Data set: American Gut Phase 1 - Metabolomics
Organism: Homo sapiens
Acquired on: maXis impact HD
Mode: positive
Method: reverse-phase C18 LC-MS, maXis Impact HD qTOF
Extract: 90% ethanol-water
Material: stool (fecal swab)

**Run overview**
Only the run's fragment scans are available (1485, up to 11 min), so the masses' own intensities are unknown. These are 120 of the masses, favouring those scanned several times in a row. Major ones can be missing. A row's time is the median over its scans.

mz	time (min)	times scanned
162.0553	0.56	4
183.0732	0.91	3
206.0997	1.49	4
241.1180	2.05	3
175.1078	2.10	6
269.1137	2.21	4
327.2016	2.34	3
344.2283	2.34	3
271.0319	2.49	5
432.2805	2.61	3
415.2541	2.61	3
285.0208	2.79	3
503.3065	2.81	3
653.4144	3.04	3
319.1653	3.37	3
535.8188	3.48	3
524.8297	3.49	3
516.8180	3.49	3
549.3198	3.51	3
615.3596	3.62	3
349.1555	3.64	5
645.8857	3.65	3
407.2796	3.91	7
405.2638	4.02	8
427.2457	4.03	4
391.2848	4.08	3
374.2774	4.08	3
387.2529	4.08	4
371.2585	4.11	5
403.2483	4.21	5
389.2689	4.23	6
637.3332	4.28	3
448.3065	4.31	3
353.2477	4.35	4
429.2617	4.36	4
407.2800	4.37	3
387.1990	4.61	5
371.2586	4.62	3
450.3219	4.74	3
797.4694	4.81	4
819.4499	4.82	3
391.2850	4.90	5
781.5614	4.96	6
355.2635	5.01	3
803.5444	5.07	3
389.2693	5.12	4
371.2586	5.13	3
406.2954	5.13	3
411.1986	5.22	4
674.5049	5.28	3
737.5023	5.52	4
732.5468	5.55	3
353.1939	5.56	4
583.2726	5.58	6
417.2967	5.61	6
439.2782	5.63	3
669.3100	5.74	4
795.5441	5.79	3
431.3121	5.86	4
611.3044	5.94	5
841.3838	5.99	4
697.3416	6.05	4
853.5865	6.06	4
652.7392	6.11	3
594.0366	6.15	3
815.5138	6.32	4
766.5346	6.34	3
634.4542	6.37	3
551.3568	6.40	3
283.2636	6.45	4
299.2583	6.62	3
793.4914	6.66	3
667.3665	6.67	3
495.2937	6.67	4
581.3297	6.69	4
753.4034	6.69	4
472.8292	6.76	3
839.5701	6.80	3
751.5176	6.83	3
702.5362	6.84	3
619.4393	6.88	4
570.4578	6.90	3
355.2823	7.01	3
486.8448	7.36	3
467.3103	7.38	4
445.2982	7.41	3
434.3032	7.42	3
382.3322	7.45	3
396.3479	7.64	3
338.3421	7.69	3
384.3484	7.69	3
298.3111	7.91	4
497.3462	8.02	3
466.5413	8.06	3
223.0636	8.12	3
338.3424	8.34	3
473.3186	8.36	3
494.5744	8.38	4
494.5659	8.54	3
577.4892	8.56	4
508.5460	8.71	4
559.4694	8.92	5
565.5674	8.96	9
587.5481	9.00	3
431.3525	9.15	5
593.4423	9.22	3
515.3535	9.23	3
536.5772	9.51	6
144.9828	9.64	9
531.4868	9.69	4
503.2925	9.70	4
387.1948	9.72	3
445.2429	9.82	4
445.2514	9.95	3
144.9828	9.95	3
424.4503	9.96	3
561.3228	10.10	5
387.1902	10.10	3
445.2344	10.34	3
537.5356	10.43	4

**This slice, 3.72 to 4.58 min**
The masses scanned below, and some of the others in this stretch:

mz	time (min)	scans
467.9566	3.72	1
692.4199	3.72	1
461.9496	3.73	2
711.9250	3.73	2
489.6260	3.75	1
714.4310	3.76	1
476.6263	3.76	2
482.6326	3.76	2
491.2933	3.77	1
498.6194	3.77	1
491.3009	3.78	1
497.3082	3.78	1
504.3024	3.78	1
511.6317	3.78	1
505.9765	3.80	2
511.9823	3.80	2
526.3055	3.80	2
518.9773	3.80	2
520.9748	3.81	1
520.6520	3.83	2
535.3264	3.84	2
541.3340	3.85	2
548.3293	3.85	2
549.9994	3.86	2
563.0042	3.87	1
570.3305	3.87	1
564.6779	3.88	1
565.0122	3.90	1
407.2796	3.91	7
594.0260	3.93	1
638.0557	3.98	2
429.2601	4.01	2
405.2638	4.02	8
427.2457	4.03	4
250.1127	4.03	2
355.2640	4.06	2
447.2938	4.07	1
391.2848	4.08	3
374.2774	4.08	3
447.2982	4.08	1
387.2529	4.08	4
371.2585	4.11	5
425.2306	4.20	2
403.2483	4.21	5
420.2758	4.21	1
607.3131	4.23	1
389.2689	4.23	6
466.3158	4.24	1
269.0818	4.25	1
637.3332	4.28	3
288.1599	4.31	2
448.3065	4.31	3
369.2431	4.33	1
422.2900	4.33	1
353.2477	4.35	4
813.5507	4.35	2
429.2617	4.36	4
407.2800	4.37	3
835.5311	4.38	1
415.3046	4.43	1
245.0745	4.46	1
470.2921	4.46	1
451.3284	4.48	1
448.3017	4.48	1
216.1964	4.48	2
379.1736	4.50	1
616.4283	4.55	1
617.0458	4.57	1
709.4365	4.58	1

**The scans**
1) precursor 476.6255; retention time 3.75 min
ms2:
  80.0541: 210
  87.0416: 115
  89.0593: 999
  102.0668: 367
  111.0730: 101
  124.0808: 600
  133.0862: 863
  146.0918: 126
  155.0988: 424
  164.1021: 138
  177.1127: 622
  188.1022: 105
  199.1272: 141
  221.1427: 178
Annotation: By mass alone: 146.0918 C5H12N3O2+, 133.0862 C6H13O3+, 89.0593 C4H9O2+.

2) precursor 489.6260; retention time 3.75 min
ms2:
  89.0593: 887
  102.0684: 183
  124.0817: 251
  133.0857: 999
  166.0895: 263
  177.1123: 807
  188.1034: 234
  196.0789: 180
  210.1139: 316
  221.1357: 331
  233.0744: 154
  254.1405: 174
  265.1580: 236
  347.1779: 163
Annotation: By mass alone: 89.0593 C4H9O2+.

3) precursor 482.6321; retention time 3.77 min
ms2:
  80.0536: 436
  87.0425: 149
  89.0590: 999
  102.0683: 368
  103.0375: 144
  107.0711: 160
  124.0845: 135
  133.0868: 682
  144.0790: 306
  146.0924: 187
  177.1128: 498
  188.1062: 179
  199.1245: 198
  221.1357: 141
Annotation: By mass alone: 107.0711 C4H11O3+, 89.0590 C4H9O2+.

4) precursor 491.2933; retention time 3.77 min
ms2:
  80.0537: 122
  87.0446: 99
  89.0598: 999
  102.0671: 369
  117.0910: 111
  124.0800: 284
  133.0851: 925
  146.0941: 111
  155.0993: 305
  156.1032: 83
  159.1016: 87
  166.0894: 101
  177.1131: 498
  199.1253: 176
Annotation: By mass alone: 159.1016 C8H15O3+, 117.0910 C6H13O2+, 89.0598 C4H9O2+, 87.0446 C4H7O2+.

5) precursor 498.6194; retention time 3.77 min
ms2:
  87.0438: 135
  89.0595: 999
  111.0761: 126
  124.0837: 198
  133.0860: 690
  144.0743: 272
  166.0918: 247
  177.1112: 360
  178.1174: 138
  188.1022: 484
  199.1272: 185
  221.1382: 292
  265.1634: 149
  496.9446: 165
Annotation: By mass alone: 133.0860 C6H13O3+, 89.0595 C4H9O2+, 87.0438 C4H7O2+.

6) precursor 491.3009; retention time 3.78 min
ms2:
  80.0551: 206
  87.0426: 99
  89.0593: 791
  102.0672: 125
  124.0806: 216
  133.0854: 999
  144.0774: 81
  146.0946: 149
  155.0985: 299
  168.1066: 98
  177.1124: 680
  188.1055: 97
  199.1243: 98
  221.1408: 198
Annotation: Best ion formula, uncertain: C28H43O7+. Another ion of the same compound would help confirm this.

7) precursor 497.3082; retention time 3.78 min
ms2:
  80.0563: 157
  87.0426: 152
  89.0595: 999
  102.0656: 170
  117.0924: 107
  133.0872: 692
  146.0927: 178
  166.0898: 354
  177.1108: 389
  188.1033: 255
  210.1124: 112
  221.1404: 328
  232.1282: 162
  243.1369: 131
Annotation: Best ion formula, uncertain: C27H45O8+. A better scan would help confirm this.

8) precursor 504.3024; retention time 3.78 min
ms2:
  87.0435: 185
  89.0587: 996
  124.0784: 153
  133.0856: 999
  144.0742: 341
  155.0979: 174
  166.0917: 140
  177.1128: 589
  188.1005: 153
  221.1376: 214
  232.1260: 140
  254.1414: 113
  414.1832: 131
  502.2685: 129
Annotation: Best ion formula, uncertain: C21H46NO12+. A better scan would help confirm this.
Peaks:
  87.0435: C4H7O2+
  89.0587: C4H9O2+
  133.0856: C6H13O3+
  177.1128: C8H17O4+
  221.1376: C10H21O5+

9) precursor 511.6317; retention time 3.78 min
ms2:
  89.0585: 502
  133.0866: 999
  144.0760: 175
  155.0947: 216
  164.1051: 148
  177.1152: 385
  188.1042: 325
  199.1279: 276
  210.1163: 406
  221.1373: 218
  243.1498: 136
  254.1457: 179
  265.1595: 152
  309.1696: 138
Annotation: By mass alone: 144.0760 C5H10N3O2+, 133.0866 C6H13O3+, 89.0585 C4H9O2+.

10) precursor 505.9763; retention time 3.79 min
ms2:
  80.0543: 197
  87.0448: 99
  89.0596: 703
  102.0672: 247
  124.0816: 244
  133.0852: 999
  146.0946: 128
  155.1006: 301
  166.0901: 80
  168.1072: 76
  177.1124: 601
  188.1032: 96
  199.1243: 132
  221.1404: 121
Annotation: By mass alone: 89.0596 C4H9O2+, 87.0448 C4H7O2+.

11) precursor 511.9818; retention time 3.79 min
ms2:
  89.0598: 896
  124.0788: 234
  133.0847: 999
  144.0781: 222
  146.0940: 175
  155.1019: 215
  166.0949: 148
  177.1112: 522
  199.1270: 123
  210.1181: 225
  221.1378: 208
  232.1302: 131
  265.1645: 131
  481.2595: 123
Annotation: By mass alone: 89.0598 C4H9O2+.

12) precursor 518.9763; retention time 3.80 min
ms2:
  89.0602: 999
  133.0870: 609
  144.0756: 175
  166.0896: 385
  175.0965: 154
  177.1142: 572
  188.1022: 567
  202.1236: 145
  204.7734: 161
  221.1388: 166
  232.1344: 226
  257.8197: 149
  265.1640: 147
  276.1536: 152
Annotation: By mass alone: 144.0756 C5H10N3O2+, 89.0602 C4H9O2+.

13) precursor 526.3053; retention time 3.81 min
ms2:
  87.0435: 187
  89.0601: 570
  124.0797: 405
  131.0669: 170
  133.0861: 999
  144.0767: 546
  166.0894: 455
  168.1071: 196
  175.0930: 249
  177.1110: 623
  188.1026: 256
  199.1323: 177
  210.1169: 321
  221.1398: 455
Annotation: By mass alone: 133.0861 C6H13O3+, 89.0601 C4H9O2+, 87.0435 C4H7O2+.

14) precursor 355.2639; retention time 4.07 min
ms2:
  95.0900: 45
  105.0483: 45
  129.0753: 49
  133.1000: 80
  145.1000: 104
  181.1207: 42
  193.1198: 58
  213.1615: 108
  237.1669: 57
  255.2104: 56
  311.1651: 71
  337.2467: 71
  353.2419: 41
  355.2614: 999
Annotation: The ion is C24H35O2+. A better scan would help confirm this.

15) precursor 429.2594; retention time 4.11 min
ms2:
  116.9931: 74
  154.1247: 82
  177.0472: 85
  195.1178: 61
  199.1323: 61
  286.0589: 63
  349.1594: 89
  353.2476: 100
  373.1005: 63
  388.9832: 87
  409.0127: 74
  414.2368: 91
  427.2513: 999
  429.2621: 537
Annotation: Best ion formula, uncertain: C24H38NaO5+. Another ion of the same compound would help confirm this. Some main peaks are unassigned, so the spectrum may be mixed.

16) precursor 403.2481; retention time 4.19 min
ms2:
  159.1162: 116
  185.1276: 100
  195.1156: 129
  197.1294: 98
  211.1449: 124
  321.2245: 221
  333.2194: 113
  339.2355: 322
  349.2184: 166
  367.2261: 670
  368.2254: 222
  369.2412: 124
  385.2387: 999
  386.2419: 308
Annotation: Likely formula C24H34O5 ([M+H]+, ion C24H35O5+). A better scan would help confirm this.
Peaks:
  159.1162: C12H15+
  195.1156: C15H15+
  367.2261: C24H31O3+ (2 H2O lost)
  385.2387: C24H33O4+ (H2O lost)

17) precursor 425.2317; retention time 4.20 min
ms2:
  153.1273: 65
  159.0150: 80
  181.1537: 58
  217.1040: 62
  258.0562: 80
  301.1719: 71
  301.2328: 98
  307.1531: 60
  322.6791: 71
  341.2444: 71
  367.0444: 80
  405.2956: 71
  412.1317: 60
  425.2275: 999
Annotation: Comes out with scan 16, and together they fit one molecule, C24H34O5, as [M+H]+ there and [M+Na]+ here. That would make the ion C24H34NaO5+.

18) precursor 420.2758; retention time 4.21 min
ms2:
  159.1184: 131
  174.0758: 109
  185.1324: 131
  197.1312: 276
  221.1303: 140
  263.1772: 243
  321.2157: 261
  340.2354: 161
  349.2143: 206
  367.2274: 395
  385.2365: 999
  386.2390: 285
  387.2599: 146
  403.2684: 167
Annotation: Likely formula C24H34O5 ([M+NH4]+, ion C24H38NO5+).
Peaks:
  174.0758: C7H12NO4+
  185.1324: C14H17+
  197.1312: C15H17+
  349.2143: C24H29O2+
  367.2274: C24H31O3+ (2 H2O + NH3 lost)
  385.2365: C24H33O4+ (H2O + NH3 lost)
Chance of each structure for C24H34O5 [M+NH4]+:
  CC(CCC(=O)O)C1CCC2C3CC(=O)C4CC(=O)CCC4(C)C3CC(=O)C12C 0.05
  3,12,15-Trioxo-5beta-cholan-24-oic Acid, CC(CCC(=O)O)C1CC(=O)C2C3CCC4CC(=O)CCC4(C)C3CC(=O)C12C 0.05
  something else 0.90

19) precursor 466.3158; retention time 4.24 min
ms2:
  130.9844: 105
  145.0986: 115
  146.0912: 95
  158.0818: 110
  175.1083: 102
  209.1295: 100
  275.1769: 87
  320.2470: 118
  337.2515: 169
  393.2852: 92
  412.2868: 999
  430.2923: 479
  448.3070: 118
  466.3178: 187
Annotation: The ion is C26H44NO6+.

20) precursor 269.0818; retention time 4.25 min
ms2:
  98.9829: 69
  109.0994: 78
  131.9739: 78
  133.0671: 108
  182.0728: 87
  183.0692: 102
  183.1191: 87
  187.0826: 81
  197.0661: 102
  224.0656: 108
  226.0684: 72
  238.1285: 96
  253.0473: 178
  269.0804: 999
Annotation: The ion is C16H13O4+. A better scan would help confirm this.

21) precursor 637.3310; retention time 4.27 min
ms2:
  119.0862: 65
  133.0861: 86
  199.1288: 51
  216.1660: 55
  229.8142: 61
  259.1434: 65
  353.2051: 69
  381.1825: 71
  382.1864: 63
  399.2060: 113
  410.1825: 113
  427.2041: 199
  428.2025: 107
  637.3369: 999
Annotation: By mass alone: 133.0861 C6H13O3+, 119.0862 C9H11+.

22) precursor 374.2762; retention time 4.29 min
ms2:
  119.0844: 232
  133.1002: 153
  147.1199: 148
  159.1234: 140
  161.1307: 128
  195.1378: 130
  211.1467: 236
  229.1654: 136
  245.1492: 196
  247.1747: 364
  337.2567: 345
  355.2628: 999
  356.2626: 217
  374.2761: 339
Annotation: By mass alone: 159.1234 C6H15N4O+, 133.1002 C10H13+.

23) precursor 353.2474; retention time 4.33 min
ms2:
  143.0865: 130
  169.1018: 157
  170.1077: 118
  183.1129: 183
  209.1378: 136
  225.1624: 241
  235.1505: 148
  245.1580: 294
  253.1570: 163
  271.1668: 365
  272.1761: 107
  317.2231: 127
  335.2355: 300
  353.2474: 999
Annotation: The ion is C24H33O2+. A better scan would help confirm this.

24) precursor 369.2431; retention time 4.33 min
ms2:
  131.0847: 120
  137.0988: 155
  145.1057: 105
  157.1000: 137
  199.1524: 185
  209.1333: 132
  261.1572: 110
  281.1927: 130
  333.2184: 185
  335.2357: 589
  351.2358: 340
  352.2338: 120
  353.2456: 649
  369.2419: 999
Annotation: Best ion formula, uncertain: C24H33O3+.

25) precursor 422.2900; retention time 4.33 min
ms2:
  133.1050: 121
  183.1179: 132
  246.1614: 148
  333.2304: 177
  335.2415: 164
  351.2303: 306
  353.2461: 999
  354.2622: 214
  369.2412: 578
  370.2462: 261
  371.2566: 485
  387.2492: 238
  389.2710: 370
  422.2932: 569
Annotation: No annotation.

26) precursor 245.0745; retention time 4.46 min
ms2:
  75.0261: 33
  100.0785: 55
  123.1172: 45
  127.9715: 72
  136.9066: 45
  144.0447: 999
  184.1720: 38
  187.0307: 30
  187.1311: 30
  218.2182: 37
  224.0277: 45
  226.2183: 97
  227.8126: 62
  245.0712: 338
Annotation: Formula candidates: C13H13N2OS+ 0.28.

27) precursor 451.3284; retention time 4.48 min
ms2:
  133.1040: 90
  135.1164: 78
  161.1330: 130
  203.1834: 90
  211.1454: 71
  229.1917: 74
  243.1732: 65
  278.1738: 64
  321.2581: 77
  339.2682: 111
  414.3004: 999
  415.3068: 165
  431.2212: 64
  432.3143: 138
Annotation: By mass alone: 161.1330 C12H17+, 135.1164 C10H15+.

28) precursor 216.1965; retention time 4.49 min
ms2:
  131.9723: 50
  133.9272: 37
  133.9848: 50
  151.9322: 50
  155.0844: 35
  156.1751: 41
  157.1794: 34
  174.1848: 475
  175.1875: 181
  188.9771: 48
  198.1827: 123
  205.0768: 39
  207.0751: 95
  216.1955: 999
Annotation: The ion is C12H26NO2+. A better scan would help confirm this.

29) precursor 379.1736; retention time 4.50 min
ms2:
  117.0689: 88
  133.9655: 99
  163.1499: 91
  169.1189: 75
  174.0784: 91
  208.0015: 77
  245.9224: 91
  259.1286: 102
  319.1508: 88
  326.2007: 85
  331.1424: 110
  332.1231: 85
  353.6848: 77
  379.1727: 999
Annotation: The ion is C18H28NaO7+. A better scan would help confirm this.

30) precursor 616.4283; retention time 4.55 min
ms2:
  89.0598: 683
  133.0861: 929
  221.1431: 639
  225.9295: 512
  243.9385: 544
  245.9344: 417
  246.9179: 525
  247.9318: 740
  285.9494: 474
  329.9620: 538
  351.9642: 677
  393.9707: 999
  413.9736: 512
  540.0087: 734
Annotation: By mass alone: 133.0861 C6H13O3+, 89.0598 C4H9O2+.

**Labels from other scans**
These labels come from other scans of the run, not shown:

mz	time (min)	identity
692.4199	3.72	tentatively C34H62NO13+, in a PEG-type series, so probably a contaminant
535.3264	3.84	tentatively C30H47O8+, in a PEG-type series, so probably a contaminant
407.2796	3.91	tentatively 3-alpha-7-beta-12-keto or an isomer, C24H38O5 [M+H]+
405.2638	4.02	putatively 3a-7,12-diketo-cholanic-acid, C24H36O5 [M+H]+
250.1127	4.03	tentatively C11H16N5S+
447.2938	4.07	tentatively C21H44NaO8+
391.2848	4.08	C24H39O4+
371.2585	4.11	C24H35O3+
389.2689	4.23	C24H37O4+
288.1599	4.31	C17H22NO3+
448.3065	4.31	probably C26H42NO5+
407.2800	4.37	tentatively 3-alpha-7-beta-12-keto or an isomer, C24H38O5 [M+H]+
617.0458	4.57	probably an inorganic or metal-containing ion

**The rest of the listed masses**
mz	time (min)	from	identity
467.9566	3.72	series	probably an ethoxylated polymer, in a series with steps of C2H4O
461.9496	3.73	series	probably an ethoxylated polymer, in a series with steps of C2H4O
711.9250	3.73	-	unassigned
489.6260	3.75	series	probably an ethoxylated polymer, in a series with steps of C2H4O
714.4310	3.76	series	probably an ethoxylated polymer, in a series with steps of C2H4O
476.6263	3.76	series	probably an ethoxylated polymer, in a series with steps of C2H4O
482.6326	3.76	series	probably an ethoxylated polymer, in a series with steps of C2H4O
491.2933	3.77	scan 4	unassigned
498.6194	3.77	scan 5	unassigned
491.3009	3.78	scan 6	tentatively C28H43O7+, in a PEG-type series, so probably a contaminant
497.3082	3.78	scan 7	tentatively C27H45O8+, in a PEG-type series, so probably a contaminant
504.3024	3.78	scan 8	tentatively C21H46NO12+, in a PEG-type series, so probably a contaminant
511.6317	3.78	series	probably an ethoxylated polymer, in a series with steps of C2H4O
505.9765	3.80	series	probably an ethoxylated polymer, in a series with steps of C2H4O
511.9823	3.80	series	probably an ethoxylated polymer, in a series with steps of C2H4O
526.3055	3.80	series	probably an ethoxylated polymer, in a series with steps of C2H4O
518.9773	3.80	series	probably an ethoxylated polymer, in a series with steps of C2H4O
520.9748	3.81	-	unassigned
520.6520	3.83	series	probably an ethoxylated polymer, in a series with steps of C2H4O
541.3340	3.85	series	probably an ethoxylated polymer, in a series with steps of C2H4O
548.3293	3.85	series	probably an ethoxylated polymer, in a series with steps of C2H4O
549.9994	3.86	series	probably an ethoxylated polymer, in a series with steps of C2H4O
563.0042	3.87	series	probably an ethoxylated polymer, in a series with steps of C2H4O
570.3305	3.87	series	probably an ethoxylated polymer, in a series with steps of C2H4O
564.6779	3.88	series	probably an ethoxylated polymer, in a series with steps of C2H4O
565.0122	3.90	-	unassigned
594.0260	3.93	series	probably an ethoxylated polymer, in a series with steps of C2H4O
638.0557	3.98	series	probably an ethoxylated polymer, in a series with steps of C2H4O
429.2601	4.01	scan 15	tentatively C24H38NaO5+ (the spectrum may be mixed)
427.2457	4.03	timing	probably [M+Na]+ of the molecule that gives 405.2638 (putatively 3a-7,12-diketo-cholanic-acid)
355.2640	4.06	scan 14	probably C24H35O2+
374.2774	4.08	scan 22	unassigned
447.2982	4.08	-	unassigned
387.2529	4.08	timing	probably [M+H-H2O]+ of the molecule that gives 405.2638 (putatively 3a-7,12-diketo-cholanic-acid)
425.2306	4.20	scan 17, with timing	probably [M+Na]+ of the molecule that gives 403.2483 (C24H34O5)
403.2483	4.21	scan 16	probably C24H34O5 [M+H]+
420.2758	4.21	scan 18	probably C24H34O5 [M+NH4]+
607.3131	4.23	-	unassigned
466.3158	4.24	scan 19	probably C26H44NO6+
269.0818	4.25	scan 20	probably C16H13O4+
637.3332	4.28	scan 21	unassigned
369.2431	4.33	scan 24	tentatively C24H33O3+
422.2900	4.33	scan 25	unassigned
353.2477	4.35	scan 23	probably C24H33O2+
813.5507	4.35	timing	probably [2M+H]+ of the molecule that gives 407.2800 (tentatively 3-alpha-7-beta-12-keto or an isomer)
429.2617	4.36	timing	probably [M+Na]+ of the molecule that gives 407.2800 (tentatively 3-alpha-7-beta-12-keto or an isomer)
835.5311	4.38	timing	probably [2M+Na]+ of the molecule that gives 407.2800 (tentatively 3-alpha-7-beta-12-keto or an isomer)
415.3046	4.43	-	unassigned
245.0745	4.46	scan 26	unassigned
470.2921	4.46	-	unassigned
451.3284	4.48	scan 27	unassigned
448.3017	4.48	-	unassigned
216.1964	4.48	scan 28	probably C12H26NO2+
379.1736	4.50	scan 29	probably C18H28NaO7+
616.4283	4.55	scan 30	unassigned
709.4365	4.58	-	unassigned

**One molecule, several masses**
- At 4.02 min, 3 masses probably come from one molecule, putatively 3a-7,12-diketo-cholanic-acid (C24H36O5): 405.2638 [M+H]+, 427.2457 [M+Na]+ and 387.2529 [M+H-H2O]+.
- At 4.21 min, 2 masses probably come from one molecule, C24H34O5: 403.2483 [M+H]+ and 425.2306 [M+Na]+.
- At 4.37 min, 4 masses probably come from one molecule, tentatively 3-alpha-7-beta-12-keto or an isomer (C24H38O5): 407.2800 [M+H]+, 429.2617 [M+Na]+, 813.5507 [2M+H]+ and 835.5311 [2M+Na]+.